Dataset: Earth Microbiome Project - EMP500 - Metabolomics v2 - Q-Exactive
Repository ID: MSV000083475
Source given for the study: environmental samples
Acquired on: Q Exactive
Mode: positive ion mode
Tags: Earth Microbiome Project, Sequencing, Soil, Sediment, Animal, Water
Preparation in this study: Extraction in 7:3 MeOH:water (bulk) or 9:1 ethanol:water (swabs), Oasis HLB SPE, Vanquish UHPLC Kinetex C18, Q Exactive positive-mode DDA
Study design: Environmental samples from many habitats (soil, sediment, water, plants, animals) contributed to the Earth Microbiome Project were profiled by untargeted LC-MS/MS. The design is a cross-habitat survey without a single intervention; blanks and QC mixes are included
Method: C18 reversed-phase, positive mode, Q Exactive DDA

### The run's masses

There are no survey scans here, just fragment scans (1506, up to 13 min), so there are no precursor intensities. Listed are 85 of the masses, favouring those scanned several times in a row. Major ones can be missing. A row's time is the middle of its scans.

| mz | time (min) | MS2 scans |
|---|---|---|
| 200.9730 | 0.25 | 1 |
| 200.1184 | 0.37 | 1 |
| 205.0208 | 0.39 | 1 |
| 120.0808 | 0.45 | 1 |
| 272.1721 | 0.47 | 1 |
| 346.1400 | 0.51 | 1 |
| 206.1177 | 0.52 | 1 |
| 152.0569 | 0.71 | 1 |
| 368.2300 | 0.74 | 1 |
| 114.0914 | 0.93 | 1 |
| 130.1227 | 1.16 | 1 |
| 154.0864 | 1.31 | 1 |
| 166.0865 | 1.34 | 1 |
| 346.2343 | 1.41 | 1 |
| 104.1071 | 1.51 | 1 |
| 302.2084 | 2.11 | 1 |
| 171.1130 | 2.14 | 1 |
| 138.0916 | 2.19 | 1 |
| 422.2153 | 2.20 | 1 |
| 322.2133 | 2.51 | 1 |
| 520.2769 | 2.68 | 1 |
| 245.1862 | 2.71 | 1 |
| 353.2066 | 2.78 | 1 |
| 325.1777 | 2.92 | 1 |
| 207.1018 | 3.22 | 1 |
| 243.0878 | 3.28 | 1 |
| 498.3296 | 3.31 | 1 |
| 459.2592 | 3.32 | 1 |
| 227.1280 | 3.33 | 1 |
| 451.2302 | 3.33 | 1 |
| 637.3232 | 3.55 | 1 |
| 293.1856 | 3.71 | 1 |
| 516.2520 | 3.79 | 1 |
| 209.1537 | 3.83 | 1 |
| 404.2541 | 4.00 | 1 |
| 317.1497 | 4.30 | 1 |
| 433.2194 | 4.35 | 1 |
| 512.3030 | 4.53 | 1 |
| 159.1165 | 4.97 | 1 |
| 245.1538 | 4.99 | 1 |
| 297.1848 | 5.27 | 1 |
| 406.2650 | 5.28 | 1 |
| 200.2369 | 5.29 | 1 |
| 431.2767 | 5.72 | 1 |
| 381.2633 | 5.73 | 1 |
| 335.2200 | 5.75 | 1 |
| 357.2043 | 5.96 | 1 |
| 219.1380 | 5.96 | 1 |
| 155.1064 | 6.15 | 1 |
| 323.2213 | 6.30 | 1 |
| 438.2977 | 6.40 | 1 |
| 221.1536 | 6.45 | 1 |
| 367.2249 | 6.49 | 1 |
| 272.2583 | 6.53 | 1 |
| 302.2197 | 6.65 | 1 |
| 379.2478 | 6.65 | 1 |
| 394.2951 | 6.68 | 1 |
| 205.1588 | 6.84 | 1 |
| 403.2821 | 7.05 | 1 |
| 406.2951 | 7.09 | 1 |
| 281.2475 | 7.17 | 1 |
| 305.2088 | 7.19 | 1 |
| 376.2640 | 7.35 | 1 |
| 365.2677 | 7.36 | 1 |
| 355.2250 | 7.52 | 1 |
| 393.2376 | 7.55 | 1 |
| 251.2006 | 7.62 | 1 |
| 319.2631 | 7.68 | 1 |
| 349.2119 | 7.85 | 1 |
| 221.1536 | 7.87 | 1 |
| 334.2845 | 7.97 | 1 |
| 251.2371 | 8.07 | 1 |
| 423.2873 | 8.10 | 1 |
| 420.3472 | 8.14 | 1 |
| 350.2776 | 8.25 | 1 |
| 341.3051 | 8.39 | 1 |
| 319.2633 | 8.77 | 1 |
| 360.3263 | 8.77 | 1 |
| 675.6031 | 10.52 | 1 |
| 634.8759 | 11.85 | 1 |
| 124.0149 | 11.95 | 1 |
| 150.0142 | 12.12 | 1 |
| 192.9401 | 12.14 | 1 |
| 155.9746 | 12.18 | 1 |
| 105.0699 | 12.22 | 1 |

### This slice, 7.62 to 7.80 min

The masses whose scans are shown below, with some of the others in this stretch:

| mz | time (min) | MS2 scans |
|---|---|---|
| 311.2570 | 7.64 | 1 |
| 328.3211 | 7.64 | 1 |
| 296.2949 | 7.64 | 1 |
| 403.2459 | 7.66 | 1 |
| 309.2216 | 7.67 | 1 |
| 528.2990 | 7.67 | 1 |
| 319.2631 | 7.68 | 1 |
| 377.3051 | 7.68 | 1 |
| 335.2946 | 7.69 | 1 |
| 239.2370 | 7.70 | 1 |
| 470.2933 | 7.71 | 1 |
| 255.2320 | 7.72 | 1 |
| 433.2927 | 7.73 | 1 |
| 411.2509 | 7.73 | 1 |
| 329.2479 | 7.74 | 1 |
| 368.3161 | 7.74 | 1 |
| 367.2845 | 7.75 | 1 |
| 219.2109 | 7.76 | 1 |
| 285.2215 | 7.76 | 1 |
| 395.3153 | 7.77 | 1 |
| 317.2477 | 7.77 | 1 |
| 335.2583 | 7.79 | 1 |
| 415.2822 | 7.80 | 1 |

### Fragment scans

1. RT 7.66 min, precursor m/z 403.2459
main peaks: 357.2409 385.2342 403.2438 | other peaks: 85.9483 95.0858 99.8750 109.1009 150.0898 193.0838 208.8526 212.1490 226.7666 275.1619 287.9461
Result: [M+Na]+ of C22H36O5; a weak lead is Limaprost, CCCCC(C)CC(O)C=CC1C(O)CC(=O)C1CCCCC=CC(=O)O or something close to it. Class: Fatty Acyls.
Annotated peaks:
  95.0858 C7H11+
  109.1009 C8H13+
  193.0838 C9H14NaO3+
  275.1619 C15H24NaO3+
  357.2409 C21H34NaO3+
  385.2342 C22H34NaO4+
  403.2438 precursor
Structure candidates for C22H36O5 [M+Na]+, most likely first:
  Limaprost, CCCCC(C)CC(O)C=CC1C(O)CC(=O)C1CCCCC=CC(=O)O 0.34
  not listed 0.66

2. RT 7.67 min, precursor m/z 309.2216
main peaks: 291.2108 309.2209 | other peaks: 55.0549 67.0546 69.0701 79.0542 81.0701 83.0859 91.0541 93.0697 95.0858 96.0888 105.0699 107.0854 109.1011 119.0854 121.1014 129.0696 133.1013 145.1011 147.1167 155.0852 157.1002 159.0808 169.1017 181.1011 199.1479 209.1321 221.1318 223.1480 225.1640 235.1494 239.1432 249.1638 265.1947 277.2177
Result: Best ion formula, uncertain: C22H29O+.
Annotated peaks:
  55.0549 C4H7+
  67.0546 C5H7+
  69.0701 C5H9+
  79.0542 C6H7+
  81.0701 C6H9+
  83.0859 C6H11+
  91.0541 C7H7+
  93.0697 C7H9+
  95.0858 C7H11+
  105.0699 C8H9+
  107.0854 C8H11+
  109.1011 C8H13+
  119.0854 C9H11+
  129.0696 C10H9+
  145.1011 C11H13+
  147.1167 C11H15+
  155.0852 C12H11+
  157.1002 C12H13+
  159.0808 C11H11O+
  169.1017 C13H13+
  181.1011 C14H13+
  199.1479 C15H19+
  209.1321 C16H17+
  221.1318 C17H17+
  223.1480 C17H19+
  225.1640 C17H21+
  239.1432 C17H19O+
  249.1638 C19H21+
  265.1947 C20H25+
  291.2108 C22H27+
  309.2209 precursor

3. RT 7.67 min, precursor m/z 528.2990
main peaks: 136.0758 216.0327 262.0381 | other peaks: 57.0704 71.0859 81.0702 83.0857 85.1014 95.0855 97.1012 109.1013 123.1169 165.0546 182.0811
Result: Level 3: related to the [M+H]+ ion of a known compound, CCCCCCCCCCCCCCCCCC(=O)NC(Cc1ccc(O)cc1)C(=O)O, with +O3S (+79.9568 Da). Likely C27H45NO7S, observed as [M+H]+. Treat the relationship as a lead only.
Annotated peaks:
  71.0859 C5H11+
  81.0702 C6H9+
  83.0857 C6H11+
  85.1014 C6H13+
  95.0855 C7H11+
  97.1012 C7H13+
  109.1013 C8H13+
  136.0758 C8H10NO+
  165.0546 C9H9O3+
  182.0811 C9H12NO3+
  216.0327 C8H10NO4S+
  262.0381 C9H12NO6S+

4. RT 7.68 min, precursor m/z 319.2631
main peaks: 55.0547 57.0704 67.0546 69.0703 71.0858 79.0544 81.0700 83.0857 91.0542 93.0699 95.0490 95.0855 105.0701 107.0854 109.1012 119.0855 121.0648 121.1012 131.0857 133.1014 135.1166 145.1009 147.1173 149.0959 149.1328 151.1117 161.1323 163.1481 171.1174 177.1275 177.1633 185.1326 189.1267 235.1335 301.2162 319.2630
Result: A weak lead: FA 20:3;O methyl ester, C21H36O3, [M+H-H2O]+.
Annotated peaks:
  55.0547 C4H7+
  57.0704 C4H9+
  67.0546 C5H7+
  69.0703 C5H9+
  71.0858 C5H11+
  79.0544 C6H7+
  81.0700 C6H9+
  83.0857 C6H11+
  91.0542 C7H7+
  93.0699 C7H9+
  95.0490 C6H7O+
  95.0855 C7H11+
  105.0701 C8H9+
  107.0854 C8H11+
  109.1012 C8H13+
  119.0855 C9H11+
  121.0648 C8H9O+
  131.0857 C10H11+
  135.1166 C10H15+
  145.1009 C11H13+
  147.1173 C11H15+
  149.0959 C10H13O+
  149.1328 C11H17+
  151.1117 C10H15O+
  161.1323 C12H17+
  163.1481 C12H19+
  171.1174 C13H15+
  177.1275 C12H17O+
  177.1633 C13H21+
  189.1267 C13H17O+
  319.2630 precursor

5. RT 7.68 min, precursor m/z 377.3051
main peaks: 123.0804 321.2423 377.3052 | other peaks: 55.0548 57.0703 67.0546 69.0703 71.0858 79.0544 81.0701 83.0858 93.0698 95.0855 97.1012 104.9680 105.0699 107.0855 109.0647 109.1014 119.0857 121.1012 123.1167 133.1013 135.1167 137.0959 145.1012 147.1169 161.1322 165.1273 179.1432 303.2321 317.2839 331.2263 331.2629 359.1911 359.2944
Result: The ion is C24H41O3+.
Annotated peaks:
  55.0548 C4H7+
  57.0703 C4H9+
  67.0546 C5H7+
  69.0703 C5H9+
  71.0858 C5H11+
  79.0544 C6H7+
  81.0701 C6H9+
  83.0858 C6H11+
  93.0698 C7H9+
  95.0855 C7H11+
  97.1012 C7H13+
  105.0699 C8H9+
  107.0855 C8H11+
  109.0647 C7H9O+
  109.1014 C8H13+
  119.0857 C9H11+
  123.0804 C8H11O+
  123.1167 C9H15+
  135.1167 C10H15+
  137.0959 C9H13O+
  145.1012 C11H13+
  147.1169 C11H15+
  161.1322 C12H17+
  165.1273 C11H17O+
  179.1432 C12H19O+
  303.2321 C20H31O2+
  317.2839 C22H37O+
  321.2423 C20H33O3+
  331.2629 C22H35O2+
  359.2944 C24H39O2+
  377.3052 precursor
Structure candidates for C24H40O3 [M+H]+, most likely first:
  CCCCCc1oc(C=CCCCCCCCCCCC(=O)O)c(C)c1C (in silico) 0.17
  not listed 0.83

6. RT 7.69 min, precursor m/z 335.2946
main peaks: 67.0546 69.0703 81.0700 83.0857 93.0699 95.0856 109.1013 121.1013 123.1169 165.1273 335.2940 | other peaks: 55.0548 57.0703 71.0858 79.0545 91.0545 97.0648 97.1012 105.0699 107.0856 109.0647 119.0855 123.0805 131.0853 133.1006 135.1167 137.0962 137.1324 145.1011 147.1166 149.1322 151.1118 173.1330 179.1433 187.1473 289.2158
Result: Level 3: related to FA 18:3 methyl ester, with +C3H6 (+42.0470 Da). Ion C22H39O2+, neutral C22H38O2. Most simply C3H6 more (longer chain), position undetermined. The formula is firmer than the structure.
Annotated peaks:
  55.0548 C4H7+
  57.0703 C4H9+
  67.0546 C5H7+
  69.0703 C5H9+
  71.0858 C5H11+
  79.0545 C6H7+
  81.0700 C6H9+
  83.0857 C6H11+
  91.0545 C7H7+
  93.0699 C7H9+
  95.0856 C7H11+
  97.0648 C6H9O+
  97.1012 C7H13+
  105.0699 C8H9+
  107.0856 C8H11+
  109.1013 C8H13+
  119.0855 C9H11+
  123.0805 C8H11O+
  123.1169 C9H15+
  131.0853 C10H11+
  135.1167 C10H15+
  137.0962 C9H13O+
  137.1324 C10H17+
  145.1011 C11H13+
  147.1166 C11H15+
  149.1322 C11H17+
  151.1118 C10H15O+
  165.1273 C11H17O+
  173.1330 C13H17+
  179.1433 C12H19O+
  335.2940 precursor

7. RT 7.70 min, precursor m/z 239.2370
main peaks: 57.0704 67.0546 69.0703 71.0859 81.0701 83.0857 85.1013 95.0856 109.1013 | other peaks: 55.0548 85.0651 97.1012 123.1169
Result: The ion is C16H31O+. Class: Fatty Acyls.
Annotated peaks:
  55.0548 C4H7+
  57.0704 C4H9+
  67.0546 C5H7+
  69.0703 C5H9+
  71.0859 C5H11+
  81.0701 C6H9+
  83.0857 C6H11+
  85.1013 C6H13+
  95.0856 C7H11+
  97.1012 C7H13+
  109.1013 C8H13+
  123.1169 C9H15+

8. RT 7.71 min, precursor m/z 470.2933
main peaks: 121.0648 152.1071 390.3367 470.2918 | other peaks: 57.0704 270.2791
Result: Losses from the precursor: SO3 to 390.3367. Ranked ion formulas (unconfirmed): C25H44NO5S+, score 0.87. If C25H44NO5S+: fragments: 390.3367 C25H44NO2+, 270.2791 C17H36NO+, 152.1071 C9H14NO+, 121.0648 C8H9O+.

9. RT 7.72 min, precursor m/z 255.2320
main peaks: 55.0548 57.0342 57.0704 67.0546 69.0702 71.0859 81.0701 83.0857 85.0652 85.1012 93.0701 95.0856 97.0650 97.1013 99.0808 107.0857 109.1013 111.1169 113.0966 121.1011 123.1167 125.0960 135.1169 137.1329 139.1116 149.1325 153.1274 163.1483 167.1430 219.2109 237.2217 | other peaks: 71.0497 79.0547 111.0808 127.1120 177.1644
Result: The ion is C16H31O2+. Class: Fatty Acyls.
Annotated peaks:
  55.0548 C4H7+
  57.0342 C3H5O+
  57.0704 C4H9+
  67.0546 C5H7+
  69.0702 C5H9+
  71.0497 C4H7O+
  71.0859 C5H11+
  79.0547 C6H7+
  81.0701 C6H9+
  83.0857 C6H11+
  85.0652 C5H9O+
  85.1012 C6H13+
  93.0701 C7H9+
  95.0856 C7H11+
  97.0650 C6H9O+
  97.1013 C7H13+
  99.0808 C6H11O+
  107.0857 C8H11+
  109.1013 C8H13+
  111.0808 C7H11O+
  111.1169 C8H15+
  113.0966 C7H13O+
  123.1167 C9H15+
  125.0960 C8H13O+
  127.1120 C8H15O+
  135.1169 C10H15+
  137.1329 C10H17+
  139.1116 C9H15O+
  153.1274 C10H17O+
  167.1430 C11H19O+
  177.1644 C13H21+
  219.2109 C16H27+
  237.2217 C16H29O+

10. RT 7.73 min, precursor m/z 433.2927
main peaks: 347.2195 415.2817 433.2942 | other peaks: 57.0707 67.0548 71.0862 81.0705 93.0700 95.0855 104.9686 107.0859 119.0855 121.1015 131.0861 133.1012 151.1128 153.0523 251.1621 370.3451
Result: C24H42NaO5+; most likely C24H42O5 as [M+Na]+. No structure assigned.
Annotated peaks:
  81.0705 C6H9+
  93.0700 C7H9+
  95.0855 C7H11+
  107.0859 C8H11+
  153.0523 C6H10NaO3+
  251.1621 C13H24NaO3+
  347.2195 C19H32NaO4+
  415.2817 C24H40NaO4+
  433.2942 precursor

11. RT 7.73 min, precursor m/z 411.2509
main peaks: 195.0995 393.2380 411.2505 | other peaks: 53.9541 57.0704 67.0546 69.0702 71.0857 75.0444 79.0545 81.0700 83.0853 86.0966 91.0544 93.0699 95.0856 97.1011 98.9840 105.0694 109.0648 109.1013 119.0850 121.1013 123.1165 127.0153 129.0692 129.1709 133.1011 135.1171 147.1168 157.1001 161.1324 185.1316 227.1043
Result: C24H36NaO4+; most likely C24H36O4 as [M+Na]+. No structure assigned.

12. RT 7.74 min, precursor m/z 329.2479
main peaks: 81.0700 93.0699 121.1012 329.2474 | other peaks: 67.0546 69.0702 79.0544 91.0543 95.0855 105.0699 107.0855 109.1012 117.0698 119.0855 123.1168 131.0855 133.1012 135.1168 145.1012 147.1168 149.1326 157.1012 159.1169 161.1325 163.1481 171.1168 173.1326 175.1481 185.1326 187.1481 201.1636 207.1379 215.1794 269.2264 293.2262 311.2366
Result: The ion is C22H33O2+. Class: Fatty Acyls.
Annotated peaks:
  67.0546 C5H7+
  69.0702 C5H9+
  79.0544 C6H7+
  81.0700 C6H9+
  91.0543 C7H7+
  93.0699 C7H9+
  95.0855 C7H11+
  105.0699 C8H9+
  107.0855 C8H11+
  109.1012 C8H13+
  117.0698 C9H9+
  119.0855 C9H11+
  123.1168 C9H15+
  131.0855 C10H11+
  135.1168 C10H15+
  145.1012 C11H13+
  147.1168 C11H15+
  149.1326 C11H17+
  157.1012 C12H13+
  159.1169 C12H15+
  161.1325 C12H17+
  163.1481 C12H19+
  171.1168 C13H15+
  173.1326 C13H17+
  175.1481 C13H19+
  185.1326 C14H17+
  187.1481 C14H19+
  201.1636 C15H21+
  207.1379 C13H19O2+
  215.1794 C16H23+
  269.2264 C20H29+
  293.2262 C22H29+
  311.2366 C22H31O+
  329.2474 precursor

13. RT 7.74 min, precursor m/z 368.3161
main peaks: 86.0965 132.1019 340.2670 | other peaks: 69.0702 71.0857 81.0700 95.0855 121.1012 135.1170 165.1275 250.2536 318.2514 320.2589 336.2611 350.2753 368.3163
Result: [M+H]+ of FA 16:1 amide of leucine, C22H41NO3.
Annotated peaks:
  69.0702 C5H9+
  81.0700 C6H9+
  86.0965 C5H12N+
  95.0855 C7H11+
  132.1019 C6H14NO2+
  250.2536 C17H32N+
  368.3163 precursor

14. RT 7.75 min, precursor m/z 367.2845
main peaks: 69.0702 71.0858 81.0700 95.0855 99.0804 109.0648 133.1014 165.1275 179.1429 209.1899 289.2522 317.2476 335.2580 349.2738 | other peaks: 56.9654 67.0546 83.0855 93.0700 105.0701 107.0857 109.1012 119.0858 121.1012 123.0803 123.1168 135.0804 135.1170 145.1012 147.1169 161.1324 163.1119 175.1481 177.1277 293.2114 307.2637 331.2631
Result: The ion is C22H39O4+.
Annotated peaks:
  67.0546 C5H7+
  69.0702 C5H9+
  71.0858 C5H11+
  81.0700 C6H9+
  83.0855 C6H11+
  93.0700 C7H9+
  95.0855 C7H11+
  99.0804 C6H11O+
  105.0701 C8H9+
  107.0857 C8H11+
  109.0648 C7H9O+
  109.1012 C8H13+
  119.0858 C9H11+
  123.0803 C8H11O+
  123.1168 C9H15+
  135.0804 C9H11O+
  135.1170 C10H15+
  145.1012 C11H13+
  147.1169 C11H15+
  161.1324 C12H17+
  163.1119 C11H15O+
  165.1275 C11H17O+
  175.1481 C13H19+
  177.1277 C12H17O+
  179.1429 C12H19O+
  209.1899 C14H25O+
  289.2522 C20H33O+
  293.2114 C18H29O3+
  307.2637 C20H35O2+
  317.2476 C21H33O2+
  331.2631 C22H35O2+
  335.2580 C21H35O3+
  349.2738 C22H37O3+

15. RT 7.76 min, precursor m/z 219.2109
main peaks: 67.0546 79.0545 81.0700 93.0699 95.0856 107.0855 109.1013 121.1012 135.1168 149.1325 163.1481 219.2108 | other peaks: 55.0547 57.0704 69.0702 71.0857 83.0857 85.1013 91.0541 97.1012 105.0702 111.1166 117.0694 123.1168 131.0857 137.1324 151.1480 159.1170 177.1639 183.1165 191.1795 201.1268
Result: The ion is C16H27+.
Annotated peaks:
  55.0547 C4H7+
  57.0704 C4H9+
  67.0546 C5H7+
  69.0702 C5H9+
  71.0857 C5H11+
  79.0545 C6H7+
  81.0700 C6H9+
  83.0857 C6H11+
  91.0541 C7H7+
  93.0699 C7H9+
  95.0856 C7H11+
  97.1012 C7H13+
  105.0702 C8H9+
  107.0855 C8H11+
  109.1013 C8H13+
  123.1168 C9H15+
  135.1168 C10H15+
  137.1324 C10H17+
  149.1325 C11H17+
  151.1480 C11H19+
  163.1481 C12H19+
  177.1639 C13H21+
  219.2108 precursor

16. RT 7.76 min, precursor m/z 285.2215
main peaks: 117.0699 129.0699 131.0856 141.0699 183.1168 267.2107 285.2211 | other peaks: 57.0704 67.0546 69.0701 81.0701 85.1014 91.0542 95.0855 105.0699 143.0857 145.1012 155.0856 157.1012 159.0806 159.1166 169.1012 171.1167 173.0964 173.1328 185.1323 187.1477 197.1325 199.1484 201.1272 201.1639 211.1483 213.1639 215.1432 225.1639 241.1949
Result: The ion is C20H29O+.
Annotated peaks:
  57.0704 C4H9+
  67.0546 C5H7+
  69.0701 C5H9+
  81.0701 C6H9+
  85.1014 C6H13+
  91.0542 C7H7+
  95.0855 C7H11+
  105.0699 C8H9+
  117.0699 C9H9+
  129.0699 C10H9+
  131.0856 C10H11+
  141.0699 C11H9+
  143.0857 C11H11+
  145.1012 C11H13+
  155.0856 C12H11+
  157.1012 C12H13+
  159.0806 C11H11O+
  159.1166 C12H15+
  169.1012 C13H13+
  171.1167 C13H15+
  173.0964 C12H13O+
  173.1328 C13H17+
  183.1168 C14H15+
  185.1323 C14H17+
  187.1477 C14H19+
  197.1325 C15H17+
  199.1484 C15H19+
  201.1272 C14H17O+
  201.1639 C15H21+
  211.1483 C16H19+
  213.1639 C16H21+
  215.1432 C15H19O+
  225.1639 C17H21+
  241.1949 C18H25+
  267.2107 C20H27+
  285.2211 precursor

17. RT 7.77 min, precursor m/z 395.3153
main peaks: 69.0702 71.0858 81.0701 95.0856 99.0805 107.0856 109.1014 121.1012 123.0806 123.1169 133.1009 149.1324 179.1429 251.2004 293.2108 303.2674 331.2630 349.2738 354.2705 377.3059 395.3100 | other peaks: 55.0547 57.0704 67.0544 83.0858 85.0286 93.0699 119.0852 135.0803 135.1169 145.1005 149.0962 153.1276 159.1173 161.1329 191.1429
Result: The ion is C24H43O4+.
Annotated peaks:
  55.0547 C4H7+
  57.0704 C4H9+
  67.0544 C5H7+
  69.0702 C5H9+
  71.0858 C5H11+
  81.0701 C6H9+
  83.0858 C6H11+
  85.0286 C4H5O2+
  93.0699 C7H9+
  95.0856 C7H11+
  99.0805 C6H11O+
  107.0856 C8H11+
  109.1014 C8H13+
  119.0852 C9H11+
  123.0806 C8H11O+
  123.1169 C9H15+
  135.0803 C9H11O+
  135.1169 C10H15+
  145.1005 C11H13+
  149.0962 C10H13O+
  149.1324 C11H17+
  153.1276 C10H17O+
  159.1173 C12H15+
  161.1329 C12H17+
  179.1429 C12H19O+
  191.1429 C13H19O+
  251.2004 C16H27O2+
  293.2108 C18H29O3+
  303.2674 C21H35O+
  331.2630 C22H35O2+
  349.2738 C22H37O3+
  377.3059 C24H41O3+

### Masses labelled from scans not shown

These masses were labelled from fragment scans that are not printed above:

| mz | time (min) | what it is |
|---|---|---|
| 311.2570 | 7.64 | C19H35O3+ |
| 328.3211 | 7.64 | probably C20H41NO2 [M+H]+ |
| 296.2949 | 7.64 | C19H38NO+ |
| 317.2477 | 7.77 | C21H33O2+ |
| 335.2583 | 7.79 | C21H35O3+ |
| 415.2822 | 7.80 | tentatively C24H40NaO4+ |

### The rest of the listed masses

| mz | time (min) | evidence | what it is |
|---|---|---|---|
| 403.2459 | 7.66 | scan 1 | tentatively Limaprost or an isomer, C22H36O5 [M+Na]+ |
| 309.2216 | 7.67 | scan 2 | tentatively C22H29O+ |
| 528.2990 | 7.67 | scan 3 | probably C27H45NO7S [M+H]+ |
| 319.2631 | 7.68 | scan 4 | tentatively FA 20:3;O methyl ester, C21H36O3 [M+H-H2O]+ |
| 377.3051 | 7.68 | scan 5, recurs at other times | C24H41O3+ (perhaps background, or a peak's tail) |
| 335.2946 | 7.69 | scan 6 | C22H39O2+ |
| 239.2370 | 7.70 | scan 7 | C16H31O+ |
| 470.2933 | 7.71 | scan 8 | unlabelled |
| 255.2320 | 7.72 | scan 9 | C16H31O2+ |
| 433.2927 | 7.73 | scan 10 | probably C24H42O5 [M+Na]+ |
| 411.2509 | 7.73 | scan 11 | probably C24H36O4 [M+Na]+ |
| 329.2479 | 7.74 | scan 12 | C22H33O2+ |
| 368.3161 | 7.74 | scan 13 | FA 16:1 amide of leucine, C22H41NO3 [M+H]+ |
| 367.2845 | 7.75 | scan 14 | C22H39O4+ |
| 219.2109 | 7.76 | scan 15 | C16H27+ |
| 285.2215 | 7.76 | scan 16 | C20H29O+ |
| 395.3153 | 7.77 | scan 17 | C24H43O4+ |